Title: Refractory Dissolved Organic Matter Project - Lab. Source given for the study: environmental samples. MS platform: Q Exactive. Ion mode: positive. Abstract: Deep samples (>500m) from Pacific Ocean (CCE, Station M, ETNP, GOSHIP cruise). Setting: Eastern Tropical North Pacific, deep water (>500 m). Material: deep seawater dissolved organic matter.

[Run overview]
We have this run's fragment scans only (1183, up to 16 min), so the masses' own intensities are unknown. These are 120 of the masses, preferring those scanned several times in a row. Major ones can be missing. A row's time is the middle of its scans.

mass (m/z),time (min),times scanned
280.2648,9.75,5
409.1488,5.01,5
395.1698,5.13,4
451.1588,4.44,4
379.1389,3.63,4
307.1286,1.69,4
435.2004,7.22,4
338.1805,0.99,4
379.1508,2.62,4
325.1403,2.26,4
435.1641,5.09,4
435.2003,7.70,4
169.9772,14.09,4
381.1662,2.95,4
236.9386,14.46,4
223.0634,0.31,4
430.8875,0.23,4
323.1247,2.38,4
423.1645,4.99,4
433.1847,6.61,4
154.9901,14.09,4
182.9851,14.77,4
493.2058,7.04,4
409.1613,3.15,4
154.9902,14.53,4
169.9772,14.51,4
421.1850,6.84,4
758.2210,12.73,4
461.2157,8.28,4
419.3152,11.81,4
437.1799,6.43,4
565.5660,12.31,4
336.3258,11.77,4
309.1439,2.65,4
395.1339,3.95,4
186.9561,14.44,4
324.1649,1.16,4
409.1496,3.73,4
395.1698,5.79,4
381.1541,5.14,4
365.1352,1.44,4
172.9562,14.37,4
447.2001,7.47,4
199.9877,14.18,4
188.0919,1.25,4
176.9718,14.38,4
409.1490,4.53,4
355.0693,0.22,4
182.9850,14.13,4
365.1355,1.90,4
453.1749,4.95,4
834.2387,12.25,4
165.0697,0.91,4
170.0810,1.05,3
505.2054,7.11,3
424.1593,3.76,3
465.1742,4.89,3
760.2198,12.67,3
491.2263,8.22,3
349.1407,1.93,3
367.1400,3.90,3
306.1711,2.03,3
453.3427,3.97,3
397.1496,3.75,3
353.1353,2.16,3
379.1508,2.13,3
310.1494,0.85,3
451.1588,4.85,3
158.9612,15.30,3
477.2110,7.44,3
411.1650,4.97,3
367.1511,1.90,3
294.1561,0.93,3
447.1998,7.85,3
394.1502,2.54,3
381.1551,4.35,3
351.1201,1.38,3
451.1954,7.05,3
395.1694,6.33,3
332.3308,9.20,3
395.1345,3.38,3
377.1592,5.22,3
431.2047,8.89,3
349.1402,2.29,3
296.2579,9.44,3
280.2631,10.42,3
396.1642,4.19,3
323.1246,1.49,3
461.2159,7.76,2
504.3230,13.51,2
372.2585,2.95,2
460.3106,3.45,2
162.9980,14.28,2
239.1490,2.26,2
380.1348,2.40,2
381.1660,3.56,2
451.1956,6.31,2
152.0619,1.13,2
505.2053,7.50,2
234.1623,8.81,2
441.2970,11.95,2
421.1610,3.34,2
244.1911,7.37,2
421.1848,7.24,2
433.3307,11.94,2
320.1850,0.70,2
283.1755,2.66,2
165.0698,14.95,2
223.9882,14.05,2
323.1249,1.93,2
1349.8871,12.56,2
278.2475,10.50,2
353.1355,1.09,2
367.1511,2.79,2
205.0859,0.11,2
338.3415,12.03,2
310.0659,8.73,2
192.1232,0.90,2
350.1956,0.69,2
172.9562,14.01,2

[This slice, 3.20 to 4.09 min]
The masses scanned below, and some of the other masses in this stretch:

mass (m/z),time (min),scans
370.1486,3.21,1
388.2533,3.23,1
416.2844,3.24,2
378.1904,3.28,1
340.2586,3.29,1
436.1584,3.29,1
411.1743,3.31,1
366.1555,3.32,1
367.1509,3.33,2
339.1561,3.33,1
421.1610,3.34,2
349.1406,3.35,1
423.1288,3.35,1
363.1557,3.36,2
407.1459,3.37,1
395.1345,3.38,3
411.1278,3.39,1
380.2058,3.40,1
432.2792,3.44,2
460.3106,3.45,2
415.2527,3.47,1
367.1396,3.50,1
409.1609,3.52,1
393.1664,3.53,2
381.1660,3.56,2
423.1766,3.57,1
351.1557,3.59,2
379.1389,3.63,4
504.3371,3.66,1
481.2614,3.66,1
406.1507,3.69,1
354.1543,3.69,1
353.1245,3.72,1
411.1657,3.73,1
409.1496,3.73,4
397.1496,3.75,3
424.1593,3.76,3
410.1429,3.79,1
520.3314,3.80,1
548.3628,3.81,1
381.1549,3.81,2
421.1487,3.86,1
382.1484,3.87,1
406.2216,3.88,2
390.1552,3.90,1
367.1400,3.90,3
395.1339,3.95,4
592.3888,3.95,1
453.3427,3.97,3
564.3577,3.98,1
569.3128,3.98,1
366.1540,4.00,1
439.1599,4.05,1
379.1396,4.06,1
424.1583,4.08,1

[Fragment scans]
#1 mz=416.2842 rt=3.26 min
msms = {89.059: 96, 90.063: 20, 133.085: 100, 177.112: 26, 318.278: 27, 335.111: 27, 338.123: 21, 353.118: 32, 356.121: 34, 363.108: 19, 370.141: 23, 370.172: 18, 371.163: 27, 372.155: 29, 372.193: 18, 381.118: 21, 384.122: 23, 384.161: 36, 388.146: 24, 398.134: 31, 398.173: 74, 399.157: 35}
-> Ion formula probably C18H42NO9+. This scan alone may not settle the call.

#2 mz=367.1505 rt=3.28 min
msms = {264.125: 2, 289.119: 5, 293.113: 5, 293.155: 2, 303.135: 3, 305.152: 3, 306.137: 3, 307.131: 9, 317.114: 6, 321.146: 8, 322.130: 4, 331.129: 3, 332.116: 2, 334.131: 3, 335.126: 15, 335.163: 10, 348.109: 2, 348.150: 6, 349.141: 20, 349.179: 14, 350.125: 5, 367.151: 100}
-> Losses from the precursor: 2 H2O to 331.129.

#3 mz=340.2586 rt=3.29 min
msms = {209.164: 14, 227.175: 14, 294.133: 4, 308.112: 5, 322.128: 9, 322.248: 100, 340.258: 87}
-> Ranked ion formulas (unconfirmed): C18H34N3O3+, score 0.79. Top candidate: [M+H]+ of C18H33N3O3. Assuming C18H34N3O3+: assigned ions: 322.248 C18H32N3O2+, 227.175 C12H23N2O2+, 209.164 C12H21N2O+. Losses from the precursor: H2O to 322.248.

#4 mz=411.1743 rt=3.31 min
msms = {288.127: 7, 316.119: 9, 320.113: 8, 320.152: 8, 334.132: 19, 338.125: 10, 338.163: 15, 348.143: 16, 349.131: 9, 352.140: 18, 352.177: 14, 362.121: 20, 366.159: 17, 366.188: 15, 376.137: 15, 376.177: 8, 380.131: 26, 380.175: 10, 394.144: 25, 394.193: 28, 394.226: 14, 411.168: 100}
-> Losses from the precursor: CH5N to 380.131, H2O + NH3 to 376.137.

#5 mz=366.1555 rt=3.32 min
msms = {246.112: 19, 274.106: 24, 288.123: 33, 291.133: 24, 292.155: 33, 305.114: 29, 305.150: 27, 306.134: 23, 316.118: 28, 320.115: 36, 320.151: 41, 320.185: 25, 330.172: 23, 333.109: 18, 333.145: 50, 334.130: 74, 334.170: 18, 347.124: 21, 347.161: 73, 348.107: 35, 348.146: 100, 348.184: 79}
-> Ion C19H20N5O3+, likely [M+H]+ of C19H19N5O3; structure open.

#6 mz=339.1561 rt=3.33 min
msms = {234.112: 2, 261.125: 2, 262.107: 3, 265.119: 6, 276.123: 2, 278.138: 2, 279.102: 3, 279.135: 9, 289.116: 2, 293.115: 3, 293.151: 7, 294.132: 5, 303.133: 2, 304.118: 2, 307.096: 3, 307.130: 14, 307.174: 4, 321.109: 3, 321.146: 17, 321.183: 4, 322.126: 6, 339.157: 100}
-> Ranked ion formulas (unconfirmed): C14H28O7P+, score 0.60. Top candidate: [M+H]+ of C14H27O7P. Assuming C14H28O7P+: peaks explained: 321.146 C14H26O6P+, 307.130 C13H24O6P+, 293.151 C13H26O5P+, 279.135 C12H24O5P+, 265.119 C11H22O5P+, 261.125 C12H22O4P+. Losses from the precursor: CH4O to 307.130, 2 H2O to 303.133, CH2O2 to 293.151, C2H4O2 to 279.135.

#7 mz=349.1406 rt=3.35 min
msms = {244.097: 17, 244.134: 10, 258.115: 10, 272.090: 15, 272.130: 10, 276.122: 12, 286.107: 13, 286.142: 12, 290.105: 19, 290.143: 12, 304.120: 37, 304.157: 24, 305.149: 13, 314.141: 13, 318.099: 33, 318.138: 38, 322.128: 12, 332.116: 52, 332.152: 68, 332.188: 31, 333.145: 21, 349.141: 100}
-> Unknown.

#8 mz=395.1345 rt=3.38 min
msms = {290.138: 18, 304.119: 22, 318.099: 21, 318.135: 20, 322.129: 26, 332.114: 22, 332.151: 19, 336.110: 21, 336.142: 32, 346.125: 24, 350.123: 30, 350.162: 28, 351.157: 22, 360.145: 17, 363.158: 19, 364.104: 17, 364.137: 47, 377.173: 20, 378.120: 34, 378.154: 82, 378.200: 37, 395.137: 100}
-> Ion formula probably C19H23O9+. This scan alone may not settle the call.

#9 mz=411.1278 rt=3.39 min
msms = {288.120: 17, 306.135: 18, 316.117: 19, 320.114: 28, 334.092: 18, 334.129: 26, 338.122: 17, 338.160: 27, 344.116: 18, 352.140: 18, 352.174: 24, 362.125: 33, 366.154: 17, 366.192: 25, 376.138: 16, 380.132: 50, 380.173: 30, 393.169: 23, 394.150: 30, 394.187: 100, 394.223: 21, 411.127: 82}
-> Ion formula probably C19H23O10+. This scan alone may not settle the call.

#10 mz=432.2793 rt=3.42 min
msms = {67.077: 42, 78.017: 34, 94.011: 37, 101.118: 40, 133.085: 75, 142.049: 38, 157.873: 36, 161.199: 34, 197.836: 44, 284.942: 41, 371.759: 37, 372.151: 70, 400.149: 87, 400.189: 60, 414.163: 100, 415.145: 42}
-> Ion formula C18H42NO10+; adduct and structure open. This scan alone may not settle the call.

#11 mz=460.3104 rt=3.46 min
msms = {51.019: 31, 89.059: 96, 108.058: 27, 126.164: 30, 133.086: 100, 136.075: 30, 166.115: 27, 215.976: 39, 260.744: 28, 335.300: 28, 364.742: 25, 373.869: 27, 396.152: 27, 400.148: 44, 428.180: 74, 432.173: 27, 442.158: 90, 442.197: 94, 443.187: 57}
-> Ion formula probably C20H46NO10+. This scan alone may not settle the call.

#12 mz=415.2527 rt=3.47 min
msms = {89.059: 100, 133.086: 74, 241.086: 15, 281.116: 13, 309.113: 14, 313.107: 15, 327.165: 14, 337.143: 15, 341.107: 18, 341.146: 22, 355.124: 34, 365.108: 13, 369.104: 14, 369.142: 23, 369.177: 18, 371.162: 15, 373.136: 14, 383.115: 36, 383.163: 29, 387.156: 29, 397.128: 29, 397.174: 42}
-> [M+H]+ of C18H38O10; best candidate, uncertain: Nonaethylene glycol, OCCOCCOCCOCCOCCOCCOCCOCCOCCO.

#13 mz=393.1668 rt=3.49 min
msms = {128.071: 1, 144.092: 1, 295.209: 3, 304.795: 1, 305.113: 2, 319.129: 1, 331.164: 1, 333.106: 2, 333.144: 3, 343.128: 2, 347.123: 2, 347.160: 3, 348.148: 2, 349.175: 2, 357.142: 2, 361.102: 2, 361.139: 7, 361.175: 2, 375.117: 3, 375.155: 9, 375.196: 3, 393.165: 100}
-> Ion formula probably C22H26NaO5+. This scan alone may not settle the call.

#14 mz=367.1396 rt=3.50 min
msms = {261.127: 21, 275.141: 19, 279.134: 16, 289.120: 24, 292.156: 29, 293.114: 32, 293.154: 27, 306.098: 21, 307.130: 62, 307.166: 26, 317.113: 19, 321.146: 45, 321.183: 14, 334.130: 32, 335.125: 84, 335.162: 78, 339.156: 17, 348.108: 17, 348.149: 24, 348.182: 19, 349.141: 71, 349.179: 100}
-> Reads as metal adduct ion. Estimated probability 0.51.

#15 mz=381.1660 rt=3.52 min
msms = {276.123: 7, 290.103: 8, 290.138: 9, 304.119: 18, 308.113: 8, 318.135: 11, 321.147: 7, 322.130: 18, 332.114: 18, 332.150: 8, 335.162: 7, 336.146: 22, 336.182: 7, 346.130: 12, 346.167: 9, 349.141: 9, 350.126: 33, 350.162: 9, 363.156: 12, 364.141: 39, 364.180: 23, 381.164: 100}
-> Losses from the precursor: C3H9NO2 to 290.103.

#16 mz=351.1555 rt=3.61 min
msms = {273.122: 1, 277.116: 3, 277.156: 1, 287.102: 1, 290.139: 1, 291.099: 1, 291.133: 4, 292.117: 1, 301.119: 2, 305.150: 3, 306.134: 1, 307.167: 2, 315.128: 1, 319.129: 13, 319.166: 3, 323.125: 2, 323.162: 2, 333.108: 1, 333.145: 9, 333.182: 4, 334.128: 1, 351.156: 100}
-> Reads as metal adduct ion. Estimated probability 0.54.

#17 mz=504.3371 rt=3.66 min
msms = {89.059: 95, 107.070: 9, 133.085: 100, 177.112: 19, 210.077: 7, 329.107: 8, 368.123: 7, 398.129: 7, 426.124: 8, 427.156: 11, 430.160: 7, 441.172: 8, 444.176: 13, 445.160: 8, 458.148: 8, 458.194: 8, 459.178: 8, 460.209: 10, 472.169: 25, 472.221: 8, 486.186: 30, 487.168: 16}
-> Ion formula probably C22H50NO11+. Estimated probability 0.58.
Chance of each structure for C22H46O11 [M+NH4]+: 14% OCCOCCOCCOCCOCCCCOCCOCCOCCOCCOCCO; 86% not listed
Peaks: 89.059 C4H9O2+; 107.070 C4H11O3+; 133.085 C6H13O3+; 177.112 C8H17O4+

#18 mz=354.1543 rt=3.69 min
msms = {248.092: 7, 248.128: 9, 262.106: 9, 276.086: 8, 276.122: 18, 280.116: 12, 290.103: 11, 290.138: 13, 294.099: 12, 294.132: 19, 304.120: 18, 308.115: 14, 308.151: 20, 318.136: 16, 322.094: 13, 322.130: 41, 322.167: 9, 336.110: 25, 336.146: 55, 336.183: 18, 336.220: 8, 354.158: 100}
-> Losses from the precursor: C2H4O2 to 294.132, CH2O2 + H2O to 290.138.

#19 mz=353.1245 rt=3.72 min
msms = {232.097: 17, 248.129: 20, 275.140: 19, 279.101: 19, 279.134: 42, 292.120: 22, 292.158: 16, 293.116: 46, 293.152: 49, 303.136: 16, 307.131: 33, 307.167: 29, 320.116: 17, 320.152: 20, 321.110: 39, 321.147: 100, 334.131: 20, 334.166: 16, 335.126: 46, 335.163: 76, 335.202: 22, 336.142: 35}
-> Reads as iron adduct ion (FeC14H28NO4Na+). Estimated probability 0.54.

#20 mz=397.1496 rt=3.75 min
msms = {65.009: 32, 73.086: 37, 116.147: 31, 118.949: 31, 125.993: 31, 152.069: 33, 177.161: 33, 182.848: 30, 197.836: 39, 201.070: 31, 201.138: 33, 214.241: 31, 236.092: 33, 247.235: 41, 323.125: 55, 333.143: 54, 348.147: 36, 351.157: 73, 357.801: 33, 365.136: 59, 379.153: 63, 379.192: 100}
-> Reads as metal adduct ion. This scan alone may not settle the call. Estimated probability 0.69.

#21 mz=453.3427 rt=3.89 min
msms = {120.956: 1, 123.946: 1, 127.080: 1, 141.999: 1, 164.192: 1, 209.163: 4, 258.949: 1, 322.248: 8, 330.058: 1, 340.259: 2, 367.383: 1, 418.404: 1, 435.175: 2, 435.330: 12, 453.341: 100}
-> Ion formula C24H45N4O4+; adduct and structure open. This scan alone may not settle the call.

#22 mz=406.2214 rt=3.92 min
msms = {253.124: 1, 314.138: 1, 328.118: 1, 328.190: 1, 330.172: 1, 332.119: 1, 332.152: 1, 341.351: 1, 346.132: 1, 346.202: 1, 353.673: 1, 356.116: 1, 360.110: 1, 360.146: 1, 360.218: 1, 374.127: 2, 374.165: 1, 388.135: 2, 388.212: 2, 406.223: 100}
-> Ion formula probably C22H32NO6+. This scan alone may not settle the call.

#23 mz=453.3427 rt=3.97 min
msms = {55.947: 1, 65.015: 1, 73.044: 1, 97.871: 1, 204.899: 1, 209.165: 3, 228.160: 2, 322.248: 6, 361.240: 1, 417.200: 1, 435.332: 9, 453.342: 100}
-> Ion formula C24H45N4O4+; adduct and structure open. This scan alone may not settle the call. Estimated probability 0.93.
Peaks: 322.248 C18H32N3O2+; 435.332 C24H43N4O3+; 453.342 C24H45N4O4+ (precursor)

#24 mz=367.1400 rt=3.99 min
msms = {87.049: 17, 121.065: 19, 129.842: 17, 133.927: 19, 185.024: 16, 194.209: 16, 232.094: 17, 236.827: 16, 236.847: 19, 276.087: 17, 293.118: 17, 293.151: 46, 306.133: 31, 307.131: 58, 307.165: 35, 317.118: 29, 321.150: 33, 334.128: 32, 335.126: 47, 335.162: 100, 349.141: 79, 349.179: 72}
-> Reads as metal adduct ion. Estimated probability 0.51.

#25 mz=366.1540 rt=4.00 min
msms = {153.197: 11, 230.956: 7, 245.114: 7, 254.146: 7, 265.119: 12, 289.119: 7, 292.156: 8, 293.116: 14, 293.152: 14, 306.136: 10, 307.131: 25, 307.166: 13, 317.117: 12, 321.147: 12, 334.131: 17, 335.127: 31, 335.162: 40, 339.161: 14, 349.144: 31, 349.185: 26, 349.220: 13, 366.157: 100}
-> Reads as calcium adduct ion (CaC15H29NO5Na+). Estimated probability 0.69.

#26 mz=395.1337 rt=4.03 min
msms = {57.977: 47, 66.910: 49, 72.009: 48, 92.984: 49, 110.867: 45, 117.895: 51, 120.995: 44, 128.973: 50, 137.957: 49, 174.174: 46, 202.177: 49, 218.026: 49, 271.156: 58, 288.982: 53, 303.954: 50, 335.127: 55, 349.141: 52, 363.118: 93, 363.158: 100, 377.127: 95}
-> Ion formula probably C19H23O9+. This scan alone may not settle the call.

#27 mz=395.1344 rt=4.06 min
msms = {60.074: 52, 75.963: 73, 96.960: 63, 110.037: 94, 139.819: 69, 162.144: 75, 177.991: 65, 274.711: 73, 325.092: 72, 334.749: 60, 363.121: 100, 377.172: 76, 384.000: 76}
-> Ion formula probably C19H23O9+. This scan alone may not settle the call.

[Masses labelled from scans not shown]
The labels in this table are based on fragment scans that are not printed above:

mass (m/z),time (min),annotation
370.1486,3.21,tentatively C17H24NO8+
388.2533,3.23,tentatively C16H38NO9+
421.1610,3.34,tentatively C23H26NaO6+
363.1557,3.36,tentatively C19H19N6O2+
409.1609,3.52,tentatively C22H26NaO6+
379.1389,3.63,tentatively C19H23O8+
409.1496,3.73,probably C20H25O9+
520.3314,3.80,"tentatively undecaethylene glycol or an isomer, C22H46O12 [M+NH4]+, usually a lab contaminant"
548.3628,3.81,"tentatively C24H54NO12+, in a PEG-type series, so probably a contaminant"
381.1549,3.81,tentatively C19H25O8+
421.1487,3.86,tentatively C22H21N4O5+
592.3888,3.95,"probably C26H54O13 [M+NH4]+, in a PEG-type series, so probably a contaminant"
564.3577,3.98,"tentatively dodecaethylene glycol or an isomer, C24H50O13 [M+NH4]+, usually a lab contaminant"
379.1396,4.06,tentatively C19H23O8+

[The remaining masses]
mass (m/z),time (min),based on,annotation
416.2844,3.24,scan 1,"tentatively C18H42NO9+, in a PEG-type series, so probably a contaminant"
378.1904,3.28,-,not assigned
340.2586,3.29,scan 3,not assigned
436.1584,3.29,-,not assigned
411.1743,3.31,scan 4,not assigned
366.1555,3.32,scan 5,probably C19H19N5O3 [M+H]+
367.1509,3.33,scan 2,not assigned
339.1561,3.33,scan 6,not assigned
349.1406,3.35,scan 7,not assigned
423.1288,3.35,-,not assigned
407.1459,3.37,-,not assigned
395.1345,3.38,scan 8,tentatively C19H23O9+
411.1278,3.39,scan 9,tentatively C19H23O10+
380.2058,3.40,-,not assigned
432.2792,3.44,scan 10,probably C18H42NO10+
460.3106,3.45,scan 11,"tentatively C20H46NO10+, in a PEG-type series, so probably a contaminant"
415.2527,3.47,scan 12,"tentatively Nonaethylene glycol, C18H38O10 [M+H]+, usually a lab contaminant"
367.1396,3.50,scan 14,probably a metal adduct ion
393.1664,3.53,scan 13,tentatively C22H26NaO5+
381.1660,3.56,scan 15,not assigned
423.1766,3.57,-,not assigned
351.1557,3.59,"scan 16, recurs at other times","probably a metal adduct ion (perhaps background, or a peak's tail)"
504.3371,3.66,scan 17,"tentatively C22H50NO11+, in a PEG-type series, so probably a contaminant"
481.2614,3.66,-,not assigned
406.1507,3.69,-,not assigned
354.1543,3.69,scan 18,not assigned
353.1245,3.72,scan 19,probably an iron adduct ion
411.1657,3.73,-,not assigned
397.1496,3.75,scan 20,probably a metal adduct ion
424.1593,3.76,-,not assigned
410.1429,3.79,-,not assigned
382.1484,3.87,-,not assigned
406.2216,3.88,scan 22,tentatively C22H32NO6+
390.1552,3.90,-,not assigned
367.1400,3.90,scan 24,probably a metal adduct ion
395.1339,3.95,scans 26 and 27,tentatively C19H23O9+
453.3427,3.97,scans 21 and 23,probably C24H45N4O4+
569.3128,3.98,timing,"probably [M+Na]+ of the molecule that gives 564.3577 (tentatively dodecaethylene glycol or an isomer), usually a lab contaminant"
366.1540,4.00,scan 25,probably a calcium adduct ion
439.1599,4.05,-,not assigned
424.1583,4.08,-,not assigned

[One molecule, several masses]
- At 3.98 min, 2 masses probably come from one molecule, tentatively dodecaethylene glycol or an isomer (C24H50O13), usually a lab contaminant: 564.3577 [M+NH4]+ and 569.3128 [M+Na]+.